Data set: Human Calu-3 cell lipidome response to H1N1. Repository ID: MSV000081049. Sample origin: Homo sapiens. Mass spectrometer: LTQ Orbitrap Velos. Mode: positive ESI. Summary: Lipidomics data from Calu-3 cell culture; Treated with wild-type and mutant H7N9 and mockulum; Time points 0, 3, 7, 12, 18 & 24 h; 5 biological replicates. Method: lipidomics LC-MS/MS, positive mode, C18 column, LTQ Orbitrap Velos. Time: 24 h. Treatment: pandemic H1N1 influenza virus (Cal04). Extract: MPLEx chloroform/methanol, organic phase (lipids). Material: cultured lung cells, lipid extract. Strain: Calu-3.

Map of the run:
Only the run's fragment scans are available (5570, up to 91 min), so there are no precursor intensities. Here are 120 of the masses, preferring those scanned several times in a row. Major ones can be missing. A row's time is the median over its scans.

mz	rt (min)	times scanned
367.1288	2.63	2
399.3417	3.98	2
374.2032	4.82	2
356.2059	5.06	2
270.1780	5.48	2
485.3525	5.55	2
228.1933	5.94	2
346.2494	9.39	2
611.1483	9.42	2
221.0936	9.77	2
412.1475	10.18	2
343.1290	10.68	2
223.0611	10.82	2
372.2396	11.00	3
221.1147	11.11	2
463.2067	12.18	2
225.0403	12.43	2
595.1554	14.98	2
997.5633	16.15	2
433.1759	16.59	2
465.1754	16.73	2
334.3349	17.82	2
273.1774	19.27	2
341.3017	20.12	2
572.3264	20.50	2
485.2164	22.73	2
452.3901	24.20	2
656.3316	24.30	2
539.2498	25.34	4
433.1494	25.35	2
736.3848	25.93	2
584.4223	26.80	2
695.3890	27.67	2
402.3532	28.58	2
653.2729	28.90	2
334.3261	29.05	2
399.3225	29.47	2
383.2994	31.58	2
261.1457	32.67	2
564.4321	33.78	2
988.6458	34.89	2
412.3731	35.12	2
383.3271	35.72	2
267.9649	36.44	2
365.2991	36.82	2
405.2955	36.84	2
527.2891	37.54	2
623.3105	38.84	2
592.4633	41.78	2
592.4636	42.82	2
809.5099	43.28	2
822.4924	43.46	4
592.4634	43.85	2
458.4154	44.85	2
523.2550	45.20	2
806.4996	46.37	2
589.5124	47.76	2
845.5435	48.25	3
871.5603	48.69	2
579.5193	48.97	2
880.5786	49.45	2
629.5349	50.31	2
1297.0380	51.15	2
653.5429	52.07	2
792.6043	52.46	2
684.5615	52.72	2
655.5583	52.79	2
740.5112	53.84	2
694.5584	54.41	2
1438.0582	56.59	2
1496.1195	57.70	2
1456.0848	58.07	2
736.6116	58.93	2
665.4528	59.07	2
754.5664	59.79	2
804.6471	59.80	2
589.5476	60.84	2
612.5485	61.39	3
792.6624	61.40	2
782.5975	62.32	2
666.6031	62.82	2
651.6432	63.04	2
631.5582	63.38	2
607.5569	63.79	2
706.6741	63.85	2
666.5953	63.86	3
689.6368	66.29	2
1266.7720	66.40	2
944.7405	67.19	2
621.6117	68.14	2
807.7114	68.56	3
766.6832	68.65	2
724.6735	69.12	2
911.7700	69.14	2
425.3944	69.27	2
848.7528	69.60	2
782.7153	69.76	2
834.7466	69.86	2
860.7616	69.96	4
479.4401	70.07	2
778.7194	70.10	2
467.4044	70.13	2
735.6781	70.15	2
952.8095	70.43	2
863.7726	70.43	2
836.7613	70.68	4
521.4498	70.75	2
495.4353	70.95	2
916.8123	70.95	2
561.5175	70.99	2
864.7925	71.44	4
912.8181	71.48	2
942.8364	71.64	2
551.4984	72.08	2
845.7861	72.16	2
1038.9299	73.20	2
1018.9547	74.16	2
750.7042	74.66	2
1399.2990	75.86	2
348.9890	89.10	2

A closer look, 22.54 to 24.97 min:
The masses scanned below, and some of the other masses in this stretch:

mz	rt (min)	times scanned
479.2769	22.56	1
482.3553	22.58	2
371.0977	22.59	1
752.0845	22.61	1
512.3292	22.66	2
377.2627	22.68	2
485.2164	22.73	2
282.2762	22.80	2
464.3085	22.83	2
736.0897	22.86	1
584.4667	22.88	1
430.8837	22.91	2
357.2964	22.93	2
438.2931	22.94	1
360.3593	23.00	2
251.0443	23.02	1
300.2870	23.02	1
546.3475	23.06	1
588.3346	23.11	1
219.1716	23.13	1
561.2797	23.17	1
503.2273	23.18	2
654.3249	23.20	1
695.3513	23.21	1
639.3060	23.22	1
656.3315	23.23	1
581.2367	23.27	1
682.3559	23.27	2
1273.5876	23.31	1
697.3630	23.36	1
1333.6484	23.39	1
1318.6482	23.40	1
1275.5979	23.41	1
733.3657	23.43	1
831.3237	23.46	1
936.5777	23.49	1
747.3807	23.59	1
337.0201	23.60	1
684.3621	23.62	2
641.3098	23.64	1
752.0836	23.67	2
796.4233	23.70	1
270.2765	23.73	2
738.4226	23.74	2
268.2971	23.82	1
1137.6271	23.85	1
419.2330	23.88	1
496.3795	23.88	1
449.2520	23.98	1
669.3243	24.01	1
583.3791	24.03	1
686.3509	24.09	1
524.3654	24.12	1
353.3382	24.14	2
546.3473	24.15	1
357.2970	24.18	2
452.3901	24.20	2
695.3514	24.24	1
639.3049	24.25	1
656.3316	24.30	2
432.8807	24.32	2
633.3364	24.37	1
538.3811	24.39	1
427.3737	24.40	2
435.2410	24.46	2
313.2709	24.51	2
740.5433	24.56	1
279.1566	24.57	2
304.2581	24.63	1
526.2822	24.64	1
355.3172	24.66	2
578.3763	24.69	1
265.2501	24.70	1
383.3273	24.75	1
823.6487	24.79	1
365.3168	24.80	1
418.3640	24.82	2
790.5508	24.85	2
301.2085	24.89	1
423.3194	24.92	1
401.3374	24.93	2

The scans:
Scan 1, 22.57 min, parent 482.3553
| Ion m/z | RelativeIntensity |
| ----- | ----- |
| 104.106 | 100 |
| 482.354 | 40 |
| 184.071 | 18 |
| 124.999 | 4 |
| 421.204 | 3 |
Probably LPC O-16:0, C24H52NO6P, as [M+H]+. (p = 0.84).
Peaks:
482.354 precursor
184.071 C5H15NO4P+
104.106 C5H14NO+

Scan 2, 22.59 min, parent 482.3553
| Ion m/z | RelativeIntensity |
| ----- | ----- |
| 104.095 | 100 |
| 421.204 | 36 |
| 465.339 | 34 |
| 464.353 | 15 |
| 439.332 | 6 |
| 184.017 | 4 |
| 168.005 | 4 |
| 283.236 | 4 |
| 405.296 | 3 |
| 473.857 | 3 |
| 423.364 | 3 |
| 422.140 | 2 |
The ion is C24H53NO6P+. A better scan would help confirm this. Some main peaks are unassigned, so the spectrum may be mixed.

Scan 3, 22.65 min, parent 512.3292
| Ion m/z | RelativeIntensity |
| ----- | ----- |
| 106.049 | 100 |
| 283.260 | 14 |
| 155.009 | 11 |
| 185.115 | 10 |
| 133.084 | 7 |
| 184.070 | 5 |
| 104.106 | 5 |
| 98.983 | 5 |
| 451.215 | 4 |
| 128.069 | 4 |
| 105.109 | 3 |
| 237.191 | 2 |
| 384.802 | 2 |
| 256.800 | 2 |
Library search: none. Ranked ion formulas (unconfirmed): C24H51NO8P+, score 0.42. Low-mass fragments fit 133.084 C6H13O3+, 106.049 C3H8NO3+.

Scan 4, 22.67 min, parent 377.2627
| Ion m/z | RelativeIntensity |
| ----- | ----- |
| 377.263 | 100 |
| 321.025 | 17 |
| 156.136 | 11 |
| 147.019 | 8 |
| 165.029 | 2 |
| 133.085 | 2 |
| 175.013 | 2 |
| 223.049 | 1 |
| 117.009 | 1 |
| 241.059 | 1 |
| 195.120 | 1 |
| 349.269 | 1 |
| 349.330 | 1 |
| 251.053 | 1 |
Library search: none. Formula: undetermined. Low-mass fragments fit 156.136 C9H18NO+, 133.085 C6H13O3+.

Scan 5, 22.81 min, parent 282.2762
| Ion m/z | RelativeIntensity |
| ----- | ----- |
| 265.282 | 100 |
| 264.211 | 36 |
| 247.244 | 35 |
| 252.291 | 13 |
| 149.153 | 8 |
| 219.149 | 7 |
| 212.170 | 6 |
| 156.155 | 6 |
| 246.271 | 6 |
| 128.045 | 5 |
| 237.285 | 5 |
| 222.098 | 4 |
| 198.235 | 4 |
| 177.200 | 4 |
The ion is C18H36NO+. A better scan would help confirm this. Some main peaks are unassigned, so the spectrum may be mixed.

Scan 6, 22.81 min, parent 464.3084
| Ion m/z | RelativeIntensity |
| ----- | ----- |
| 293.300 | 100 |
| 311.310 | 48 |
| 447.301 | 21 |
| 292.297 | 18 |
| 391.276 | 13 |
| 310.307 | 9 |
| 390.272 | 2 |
The ion is C23H47NO6P+. Some main peaks are unassigned, so the spectrum may be mixed.

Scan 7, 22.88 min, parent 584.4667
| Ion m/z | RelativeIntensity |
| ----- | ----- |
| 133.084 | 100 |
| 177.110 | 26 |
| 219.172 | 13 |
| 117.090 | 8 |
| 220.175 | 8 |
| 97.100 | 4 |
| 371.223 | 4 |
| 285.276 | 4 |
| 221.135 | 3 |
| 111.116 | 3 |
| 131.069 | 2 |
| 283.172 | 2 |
Tentatively CCCCCCCCCCCCCCOCCOCCOCCOCCOCCOCCOCCOCCO or a related isomer (C30H62O9, [M+NH4]+). (p = 0.51). Class: Organooxygen compounds.
Chance of each structure for C30H62O9 [M+NH4]+:
CCCCCCCCCCCCCCOCCOCCOCCOCCOCCOCCOCCOCCO (31%)
not listed (69%)
Peaks:
219.172 C15H23O+
177.110 C8H17O4+
133.084 C6H13O3+
117.090 C6H13O2+
97.100 C7H13+

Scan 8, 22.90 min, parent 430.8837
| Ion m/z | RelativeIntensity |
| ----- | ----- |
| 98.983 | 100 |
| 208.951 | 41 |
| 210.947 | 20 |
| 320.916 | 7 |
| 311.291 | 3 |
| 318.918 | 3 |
Reads as inorganic or metal-containing ion. (p = 0.80)

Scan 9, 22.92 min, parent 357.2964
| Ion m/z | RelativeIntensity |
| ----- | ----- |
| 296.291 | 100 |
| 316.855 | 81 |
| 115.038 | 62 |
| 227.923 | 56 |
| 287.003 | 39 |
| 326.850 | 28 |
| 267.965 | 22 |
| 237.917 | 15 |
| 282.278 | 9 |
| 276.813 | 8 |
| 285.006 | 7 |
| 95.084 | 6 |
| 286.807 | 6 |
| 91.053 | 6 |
Ion C21H41O4+, likely [M+H]+ of C21H40O4; structure open.

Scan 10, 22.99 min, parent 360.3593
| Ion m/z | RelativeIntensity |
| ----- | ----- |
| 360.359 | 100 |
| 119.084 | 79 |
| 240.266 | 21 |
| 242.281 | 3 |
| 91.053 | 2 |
The ion is C25H46N+. (p = 1.00). Class: Benzene and substituted derivatives.
Peaks:
360.359 precursor
242.281 C16H36N+ loss of C9H10
240.266 C16H34N+ loss of C9H12
119.084 C9H11+

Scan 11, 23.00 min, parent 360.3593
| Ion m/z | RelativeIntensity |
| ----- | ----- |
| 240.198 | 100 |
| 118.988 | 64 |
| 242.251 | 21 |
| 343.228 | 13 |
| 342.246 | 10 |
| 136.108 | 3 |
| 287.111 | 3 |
The ion is C25H46N+. A better scan would help confirm this. Some main peaks are unassigned, so the spectrum may be mixed.

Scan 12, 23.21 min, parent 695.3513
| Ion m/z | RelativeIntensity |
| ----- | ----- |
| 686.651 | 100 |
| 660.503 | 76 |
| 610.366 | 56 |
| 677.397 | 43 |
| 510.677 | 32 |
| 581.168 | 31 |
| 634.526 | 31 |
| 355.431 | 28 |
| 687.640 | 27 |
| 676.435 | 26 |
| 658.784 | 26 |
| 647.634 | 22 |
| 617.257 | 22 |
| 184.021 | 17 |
Ion formula probably C35H57N2O8P2+. This ion alone may not settle the call. Some main peaks are unassigned, so the spectrum may be mixed.

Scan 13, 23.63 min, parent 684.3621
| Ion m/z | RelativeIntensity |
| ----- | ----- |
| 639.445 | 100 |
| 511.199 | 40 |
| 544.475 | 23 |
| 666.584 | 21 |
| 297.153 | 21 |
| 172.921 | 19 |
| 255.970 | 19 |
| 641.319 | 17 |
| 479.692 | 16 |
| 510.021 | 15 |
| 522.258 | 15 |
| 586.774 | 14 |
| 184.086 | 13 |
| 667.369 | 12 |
Reads as siloxane background ion. A better scan would help confirm this. (p = 0.93)

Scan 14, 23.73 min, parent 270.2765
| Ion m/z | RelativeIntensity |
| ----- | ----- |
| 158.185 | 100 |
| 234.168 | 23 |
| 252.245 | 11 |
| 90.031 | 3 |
Ion formula probably C17H36NO+. Some main peaks are unassigned, so the spectrum may be mixed.

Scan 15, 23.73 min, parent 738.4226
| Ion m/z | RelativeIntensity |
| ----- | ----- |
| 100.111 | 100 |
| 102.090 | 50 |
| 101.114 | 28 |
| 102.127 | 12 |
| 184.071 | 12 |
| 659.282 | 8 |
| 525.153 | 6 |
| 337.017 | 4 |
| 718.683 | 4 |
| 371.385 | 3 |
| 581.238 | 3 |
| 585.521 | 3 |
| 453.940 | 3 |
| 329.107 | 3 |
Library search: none. Formula: undetermined. Low-mass fragments fit 102.127 C6H16N+, 102.090 C5H12NO+, 100.111 C6H14N+.

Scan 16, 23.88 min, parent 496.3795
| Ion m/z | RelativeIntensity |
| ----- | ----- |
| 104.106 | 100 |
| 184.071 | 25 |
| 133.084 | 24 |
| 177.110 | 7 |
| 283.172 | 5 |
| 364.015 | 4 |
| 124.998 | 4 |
Ion formula probably C25H54NO8+. The call may need more than this one scan. (p = 0.66).
Peaks:
283.172 C12H27O7+
177.110 C8H17O4+
133.084 C6H13O3+

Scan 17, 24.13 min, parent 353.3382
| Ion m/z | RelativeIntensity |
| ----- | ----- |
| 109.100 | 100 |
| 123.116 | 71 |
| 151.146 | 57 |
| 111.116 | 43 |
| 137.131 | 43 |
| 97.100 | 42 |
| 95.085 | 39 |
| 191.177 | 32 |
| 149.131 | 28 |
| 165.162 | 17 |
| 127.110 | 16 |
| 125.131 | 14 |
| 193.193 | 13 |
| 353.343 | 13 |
Ion C23H45O2+, likely [M+H]+ of C23H44O2; structure open. (p = 0.93).
Peaks:
193.193 C14H25+ loss of C9H20O2
191.177 C14H23+
165.162 C12H21+ loss of C11H24O2
151.146 C11H19+
149.131 C11H17+
137.131 C10H17+
127.110 C8H15O+
125.131 C9H17+
123.116 C9H15+
111.116 C8H15+
109.100 C8H13+
97.100 C7H13+
95.085 C7H11+

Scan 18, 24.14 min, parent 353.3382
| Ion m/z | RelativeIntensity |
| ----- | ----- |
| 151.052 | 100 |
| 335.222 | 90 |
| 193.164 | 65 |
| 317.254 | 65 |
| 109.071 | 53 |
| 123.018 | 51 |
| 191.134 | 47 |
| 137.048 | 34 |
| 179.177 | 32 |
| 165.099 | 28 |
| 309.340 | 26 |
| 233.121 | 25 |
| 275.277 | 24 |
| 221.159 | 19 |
The ion is C23H45O2+. A better scan would help confirm this. Some main peaks are unassigned, so the spectrum may be mixed.

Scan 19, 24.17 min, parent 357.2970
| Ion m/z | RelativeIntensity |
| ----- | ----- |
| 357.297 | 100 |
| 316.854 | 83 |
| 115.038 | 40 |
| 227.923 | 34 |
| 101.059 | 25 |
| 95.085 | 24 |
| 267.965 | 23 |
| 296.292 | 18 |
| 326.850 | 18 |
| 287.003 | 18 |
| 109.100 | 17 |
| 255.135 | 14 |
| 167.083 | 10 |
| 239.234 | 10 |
The ion is C21H41O4+. A better scan would help confirm this.

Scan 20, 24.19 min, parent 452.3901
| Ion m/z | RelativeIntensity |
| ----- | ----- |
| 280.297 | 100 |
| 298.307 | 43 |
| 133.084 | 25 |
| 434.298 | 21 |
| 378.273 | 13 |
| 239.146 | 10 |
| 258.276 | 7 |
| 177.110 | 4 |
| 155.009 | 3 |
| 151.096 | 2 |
Ion formula probably C24H54NO6+.

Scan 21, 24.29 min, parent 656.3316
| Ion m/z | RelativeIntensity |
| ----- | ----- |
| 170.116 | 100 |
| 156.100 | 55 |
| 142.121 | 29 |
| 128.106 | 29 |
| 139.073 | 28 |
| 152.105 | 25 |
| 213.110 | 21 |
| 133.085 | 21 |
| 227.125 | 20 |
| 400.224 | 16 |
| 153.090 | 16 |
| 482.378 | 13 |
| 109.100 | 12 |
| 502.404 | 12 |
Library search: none. Formula: undetermined. Low-mass fragments fit 170.116 C9H16NO2+, 156.100 C8H14NO2+, 152.105 C9H14NO+, 142.121 C8H16NO+, 133.085 C6H13O3+, 128.106 C7H14NO+. Often a marker: 133.085 (polyethylene glycol unit); isomers are possible.

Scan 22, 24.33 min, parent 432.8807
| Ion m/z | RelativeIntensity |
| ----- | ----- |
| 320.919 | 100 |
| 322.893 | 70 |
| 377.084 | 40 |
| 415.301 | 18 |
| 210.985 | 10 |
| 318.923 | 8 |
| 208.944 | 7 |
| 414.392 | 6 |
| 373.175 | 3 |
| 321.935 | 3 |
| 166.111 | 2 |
Reads as inorganic or metal-containing ion. A better scan would help confirm this. (p = 0.78)

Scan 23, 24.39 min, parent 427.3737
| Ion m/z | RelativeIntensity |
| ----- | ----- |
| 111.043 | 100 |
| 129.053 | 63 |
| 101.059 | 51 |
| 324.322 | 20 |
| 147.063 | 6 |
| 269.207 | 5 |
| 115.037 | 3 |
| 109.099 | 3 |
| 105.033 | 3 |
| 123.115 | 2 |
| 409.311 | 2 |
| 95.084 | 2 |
Ion C26H51O4+, likely [M+H]+ of C26H50O4; structure open. (p = 0.98). Class: Fatty Acyls.
Chance of each structure for C26H50O4 [M+H]+:
bis(8-methylnonyl) hexanedioate, CC(C)CCCCCCCOC(=O)CCCCC(=O)OCCCCCCCC(C)C (21%)
didecyl hexanedioate, CCCCCCCCCCOC(=O)CCCCC(=O)OCCCCCCCCCC (8%)
bis(5-methyl-2-propan-2-ylhexyl) hexanedioate, CC(C)CCC(COC(=O)CCCCC(=O)OCC(CCC(C)C)C(C)C)C(C)C (3%)
not listed (68%)
Peaks:
147.063 C6H11O4+
129.053 C6H9O3+
111.043 C6H7O2+
101.059 C5H9O2+

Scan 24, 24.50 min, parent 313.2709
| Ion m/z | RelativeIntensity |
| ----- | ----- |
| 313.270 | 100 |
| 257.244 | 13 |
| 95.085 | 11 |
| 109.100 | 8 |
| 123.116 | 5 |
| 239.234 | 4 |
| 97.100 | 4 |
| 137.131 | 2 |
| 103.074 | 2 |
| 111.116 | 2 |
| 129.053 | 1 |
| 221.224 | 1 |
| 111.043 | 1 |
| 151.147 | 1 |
The ion is C19H37O3+. (p = 1.00). Class: Glycerolipids.
Peaks:
313.270 precursor
257.244 C16H33O2+ loss of C3H4O
239.234 C16H31O+ loss of C3H6O2
221.224 C16H29+ loss of C3H8O3
151.147 C11H19+ loss of C8H18O3
137.131 C10H17+ loss of C9H20O3
129.053 C6H9O3+ loss of C13H28
123.116 C9H15+ loss of C10H22O3
111.116 C8H15+
111.043 C6H7O2+
109.100 C8H13+
103.074 C5H11O2+
97.100 C7H13+
95.085 C7H11+

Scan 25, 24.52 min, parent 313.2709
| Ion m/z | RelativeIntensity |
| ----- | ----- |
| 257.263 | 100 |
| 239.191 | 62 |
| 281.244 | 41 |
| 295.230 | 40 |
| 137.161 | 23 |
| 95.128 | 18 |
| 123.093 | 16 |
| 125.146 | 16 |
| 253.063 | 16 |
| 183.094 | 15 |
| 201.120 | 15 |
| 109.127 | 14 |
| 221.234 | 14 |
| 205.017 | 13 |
The ion is C19H37O3+. A better scan would help confirm this. Some main peaks are unassigned, so the spectrum may be mixed.

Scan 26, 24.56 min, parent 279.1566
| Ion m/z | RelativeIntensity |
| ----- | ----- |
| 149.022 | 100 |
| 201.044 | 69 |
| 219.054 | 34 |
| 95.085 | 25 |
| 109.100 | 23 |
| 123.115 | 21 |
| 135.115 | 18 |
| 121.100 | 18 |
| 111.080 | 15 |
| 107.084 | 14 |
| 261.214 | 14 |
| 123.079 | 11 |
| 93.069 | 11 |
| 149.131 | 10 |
Ion C16H23O4+, likely [M+H]+ of C16H22O4; structure open. (p = 0.97). Class: Benzene and substituted derivatives.
Peaks:
149.131 C11H17+ loss of C5H6O4
149.022 C8H5O3+ loss of C8H18O
135.115 C10H15+ loss of C6H8O4
123.115 C9H15+ loss of C7H8O4
123.079 C8H11O+ loss of C8H12O3
121.100 C9H13+ loss of C7H10O4
111.080 C7H11O+ loss of C9H12O3
109.100 C8H13+ loss of C8H10O4
107.084 C8H11+ loss of C8H12O4
95.085 C7H11+ loss of C9H12O4
93.069 C7H9+ loss of C9H14O4

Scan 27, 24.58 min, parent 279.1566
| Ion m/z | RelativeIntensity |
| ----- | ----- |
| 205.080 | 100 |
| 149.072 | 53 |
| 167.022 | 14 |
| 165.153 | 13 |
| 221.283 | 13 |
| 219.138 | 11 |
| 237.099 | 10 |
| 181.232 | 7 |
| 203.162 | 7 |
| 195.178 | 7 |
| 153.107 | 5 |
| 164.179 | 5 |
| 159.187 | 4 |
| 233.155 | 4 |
The ion is C16H23O4+. A better scan would help confirm this. Some main peaks are unassigned, so the spectrum may be mixed.

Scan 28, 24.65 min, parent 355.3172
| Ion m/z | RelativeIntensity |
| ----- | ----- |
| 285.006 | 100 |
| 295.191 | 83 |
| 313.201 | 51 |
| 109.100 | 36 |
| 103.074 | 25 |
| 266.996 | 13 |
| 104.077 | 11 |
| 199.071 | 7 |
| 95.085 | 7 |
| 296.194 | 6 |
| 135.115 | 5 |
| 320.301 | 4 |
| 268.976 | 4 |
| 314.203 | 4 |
Ion formula probably C22H43O3+. The call may need more than this one scan.

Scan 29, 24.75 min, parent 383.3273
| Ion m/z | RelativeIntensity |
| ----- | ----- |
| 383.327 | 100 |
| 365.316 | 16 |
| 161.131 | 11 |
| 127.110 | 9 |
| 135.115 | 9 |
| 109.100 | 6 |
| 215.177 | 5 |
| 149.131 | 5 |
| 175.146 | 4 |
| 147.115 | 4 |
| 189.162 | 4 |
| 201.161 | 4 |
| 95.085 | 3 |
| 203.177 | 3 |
The ion is C27H43O+. (p = 1.00). Class: Steroids and steroid derivatives.
Peaks:
383.327 precursor
365.316 C27H41+ loss of H2O
215.177 C16H23+ loss of C11H20O
203.177 C15H23+ loss of C12H20O
201.161 C15H21+ loss of C12H22O
189.162 C14H21+ loss of C13H22O
175.146 C13H19+
161.131 C12H17+
149.131 C11H17+
147.115 C11H15+
135.115 C10H15+
127.110 C8H15O+
109.100 C8H13+
95.085 C7H11+

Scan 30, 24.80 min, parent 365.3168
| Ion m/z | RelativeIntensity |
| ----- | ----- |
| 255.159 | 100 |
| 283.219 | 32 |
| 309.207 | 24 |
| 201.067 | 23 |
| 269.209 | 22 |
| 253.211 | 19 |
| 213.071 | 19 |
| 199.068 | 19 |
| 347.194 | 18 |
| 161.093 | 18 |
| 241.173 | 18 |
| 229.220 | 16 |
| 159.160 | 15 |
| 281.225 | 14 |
The ion is C27H41+. This ion alone may not settle the call. Some main peaks are unassigned, so the spectrum may be mixed.

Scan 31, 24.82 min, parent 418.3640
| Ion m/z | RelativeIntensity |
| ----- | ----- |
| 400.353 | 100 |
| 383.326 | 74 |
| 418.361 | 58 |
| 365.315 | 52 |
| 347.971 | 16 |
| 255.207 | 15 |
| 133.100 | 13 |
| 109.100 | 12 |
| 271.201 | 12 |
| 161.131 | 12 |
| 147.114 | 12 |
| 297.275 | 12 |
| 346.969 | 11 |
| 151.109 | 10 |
The ion is C27H48NO2+. (p = 1.00). Class: Steroids and steroid derivatives.
Peaks:
418.361 precursor
400.353 C27H46NO+ loss of H2O
383.326 C27H43O+ loss of H2O + NH3
365.315 C27H41+ loss of 2 H2O + NH3
297.275 C19H37O2+ loss of C8H11N
161.131 C12H17+
147.114 C11H15+
133.100 C10H13+
109.100 C8H13+

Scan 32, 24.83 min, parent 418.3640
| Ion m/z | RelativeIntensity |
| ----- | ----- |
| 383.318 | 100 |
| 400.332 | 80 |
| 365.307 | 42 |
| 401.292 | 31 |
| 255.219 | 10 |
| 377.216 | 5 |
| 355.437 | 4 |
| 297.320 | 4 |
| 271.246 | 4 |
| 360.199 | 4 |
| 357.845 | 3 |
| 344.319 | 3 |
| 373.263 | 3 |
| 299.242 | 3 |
The ion is C27H48NO2+. A better scan would help confirm this.

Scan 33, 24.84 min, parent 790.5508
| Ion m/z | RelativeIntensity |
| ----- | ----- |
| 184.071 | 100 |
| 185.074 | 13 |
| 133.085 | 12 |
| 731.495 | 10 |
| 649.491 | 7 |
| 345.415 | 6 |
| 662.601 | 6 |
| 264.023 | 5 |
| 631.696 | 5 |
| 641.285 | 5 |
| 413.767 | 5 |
Probably PC 34:2;O2, C42H80NO10P, as [M+H]+. (p = 0.72).
Peaks:
184.071 C5H15NO4P+

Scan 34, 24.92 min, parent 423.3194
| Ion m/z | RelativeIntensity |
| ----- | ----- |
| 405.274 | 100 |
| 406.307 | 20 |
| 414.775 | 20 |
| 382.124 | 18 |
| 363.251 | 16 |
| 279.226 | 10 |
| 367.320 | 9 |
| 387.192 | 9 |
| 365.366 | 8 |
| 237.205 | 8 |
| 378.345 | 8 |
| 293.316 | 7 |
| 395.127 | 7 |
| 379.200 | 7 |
The ion is C27H44NaO2+. This ion alone may not settle the call. Some main peaks are unassigned, so the spectrum may be mixed.

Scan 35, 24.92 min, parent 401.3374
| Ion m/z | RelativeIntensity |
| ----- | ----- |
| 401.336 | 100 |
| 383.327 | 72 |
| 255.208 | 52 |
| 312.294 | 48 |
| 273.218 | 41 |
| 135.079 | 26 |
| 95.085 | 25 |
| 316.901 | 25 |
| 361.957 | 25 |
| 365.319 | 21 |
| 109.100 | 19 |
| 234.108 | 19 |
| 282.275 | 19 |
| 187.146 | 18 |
The ion is C27H45O2+. (p = 0.99). Class: Steroids and steroid derivatives.
Chance of each structure:
CC(C)CC=CC(C)(O)C1CCC2C3CC=C4CC(O)CCC4(C)C3CCC21C as [M+H]+ (5%)
20,22-dihydroxycholesterol, CC(C)CCC(O)C(C)(O)C1CCC2C3CC=C4CC(O)CCC4(C)C3CCC21C as [M+H-H2O]+ (5%)
CC(C)=CCC(O)C(C)C1CCC2C3CC=C4CC(O)CCC4(C)C3CCC12C as [M+H]+ (4%)
7alpha,25-dihydroxycholesterol, CC(CCCC(C)(C)O)C1CCC2C3C(O)C=C4CC(O)CCC4(C)C3CCC12C as [M+H-H2O]+ (4%)
not listed (82%)
Peaks:
401.336 precursor
383.327 C27H43O+ loss of H2O
273.218 C19H29O+ loss of C8H16O
255.208 C19H27+ loss of C8H18O2
187.146 C14H19+
135.079 C9H11O+
109.100 C8H13+
95.085 C7H11+

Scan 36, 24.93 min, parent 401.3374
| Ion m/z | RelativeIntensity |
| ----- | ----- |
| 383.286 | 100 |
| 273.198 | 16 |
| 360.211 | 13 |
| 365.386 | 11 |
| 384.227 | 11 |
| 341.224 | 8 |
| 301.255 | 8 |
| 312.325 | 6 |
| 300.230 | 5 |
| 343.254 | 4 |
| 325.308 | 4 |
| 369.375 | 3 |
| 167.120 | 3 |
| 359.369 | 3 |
The ion is C27H45O2+. A better scan would help confirm this. Some main peaks are unassigned, so the spectrum may be mixed.

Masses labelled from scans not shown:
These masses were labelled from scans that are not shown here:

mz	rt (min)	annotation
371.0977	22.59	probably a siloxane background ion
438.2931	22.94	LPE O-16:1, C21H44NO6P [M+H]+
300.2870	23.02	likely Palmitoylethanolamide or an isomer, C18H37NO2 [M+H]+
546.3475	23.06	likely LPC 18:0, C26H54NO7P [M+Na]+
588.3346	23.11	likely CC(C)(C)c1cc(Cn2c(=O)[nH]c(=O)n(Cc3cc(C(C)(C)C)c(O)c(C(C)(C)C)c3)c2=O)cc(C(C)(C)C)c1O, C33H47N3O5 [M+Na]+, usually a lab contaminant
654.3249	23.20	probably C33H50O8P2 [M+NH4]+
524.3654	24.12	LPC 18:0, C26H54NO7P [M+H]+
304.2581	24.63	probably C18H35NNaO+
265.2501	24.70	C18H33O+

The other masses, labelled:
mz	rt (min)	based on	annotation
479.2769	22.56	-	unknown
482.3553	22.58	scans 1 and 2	likely LPC O-16:0, C24H52NO6P [M+H]+
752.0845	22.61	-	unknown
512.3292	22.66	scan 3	unknown
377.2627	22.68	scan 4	unknown
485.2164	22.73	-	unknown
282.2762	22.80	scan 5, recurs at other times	probably C18H36NO+ (the spectrum may be mixed) (perhaps background, or a peak's tail)
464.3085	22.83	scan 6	probably C23H47NO6P+ (the spectrum may be mixed)
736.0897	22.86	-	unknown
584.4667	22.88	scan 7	tentatively CCCCCCCCCCCCCCOCCOCCOCCOCCOCCOCCOCCOCCO or an isomer, C30H62O9 [M+NH4]+, usually a lab contaminant
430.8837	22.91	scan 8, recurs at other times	probably an inorganic or metal-containing ion (perhaps background, or a peak's tail)
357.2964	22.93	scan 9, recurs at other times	probably C21H40O4 [M+H]+ (perhaps background, or a peak's tail)
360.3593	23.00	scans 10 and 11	C25H46N+
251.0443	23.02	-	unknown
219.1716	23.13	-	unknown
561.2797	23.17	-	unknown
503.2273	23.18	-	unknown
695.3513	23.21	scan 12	tentatively C35H57N2O8P2+ (the spectrum may be mixed)
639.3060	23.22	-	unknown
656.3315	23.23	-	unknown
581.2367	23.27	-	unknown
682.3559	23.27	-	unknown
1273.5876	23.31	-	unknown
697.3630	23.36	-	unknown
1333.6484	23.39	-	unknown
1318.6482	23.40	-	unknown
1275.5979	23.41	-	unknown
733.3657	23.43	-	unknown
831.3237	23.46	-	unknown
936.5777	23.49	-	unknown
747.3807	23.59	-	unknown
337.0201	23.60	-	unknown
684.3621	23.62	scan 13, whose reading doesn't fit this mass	unknown
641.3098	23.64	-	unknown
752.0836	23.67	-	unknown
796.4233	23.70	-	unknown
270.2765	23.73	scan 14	tentatively C17H36NO+ (the spectrum may be mixed)
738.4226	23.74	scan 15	unknown
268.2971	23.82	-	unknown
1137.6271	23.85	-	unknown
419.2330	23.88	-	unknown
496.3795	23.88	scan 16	tentatively C25H54NO8+
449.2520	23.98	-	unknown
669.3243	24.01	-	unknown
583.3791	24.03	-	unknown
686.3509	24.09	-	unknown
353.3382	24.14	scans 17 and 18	probably C23H44O2 [M+H]+
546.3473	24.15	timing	probably [M+Na]+ of the molecule that gives 524.3654 (LPC 18:0)
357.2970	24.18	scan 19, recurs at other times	probably C21H41O4+ (perhaps background, or a peak's tail)
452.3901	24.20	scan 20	tentatively C24H54NO6+
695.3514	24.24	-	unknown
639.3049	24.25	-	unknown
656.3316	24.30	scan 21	unknown
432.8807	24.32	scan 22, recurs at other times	probably an inorganic or metal-containing ion (perhaps background, or a peak's tail)
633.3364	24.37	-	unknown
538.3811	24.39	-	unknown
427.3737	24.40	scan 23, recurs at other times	probably C26H50O4 [M+H]+ (perhaps background, or a peak's tail)
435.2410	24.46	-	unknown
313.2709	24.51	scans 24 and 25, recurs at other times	C19H37O3+ (perhaps background, or a peak's tail)
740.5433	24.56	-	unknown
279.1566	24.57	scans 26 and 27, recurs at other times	probably C16H22O4 [M+H]+ (perhaps background, or a peak's tail)
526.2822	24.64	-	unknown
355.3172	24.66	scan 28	tentatively C22H43O3+
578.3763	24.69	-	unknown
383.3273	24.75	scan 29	C27H43O+
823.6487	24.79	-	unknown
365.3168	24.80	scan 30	probably C27H41+ (the spectrum may be mixed)
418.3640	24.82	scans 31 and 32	C27H48NO2+
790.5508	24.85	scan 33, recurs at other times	likely PC 34:2;O2, C42H80NO10P [M+H]+ (perhaps background, or a peak's tail)
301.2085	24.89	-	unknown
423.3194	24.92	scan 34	probably C27H44NaO2+ (the spectrum may be mixed)
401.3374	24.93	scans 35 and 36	C27H45O2+

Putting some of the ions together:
- At 24.12 min, 2 masses probably come from one molecule, LPC 18:0 (C26H54NO7P): 524.3654 [M+H]+ and 546.3473 [M+Na]+.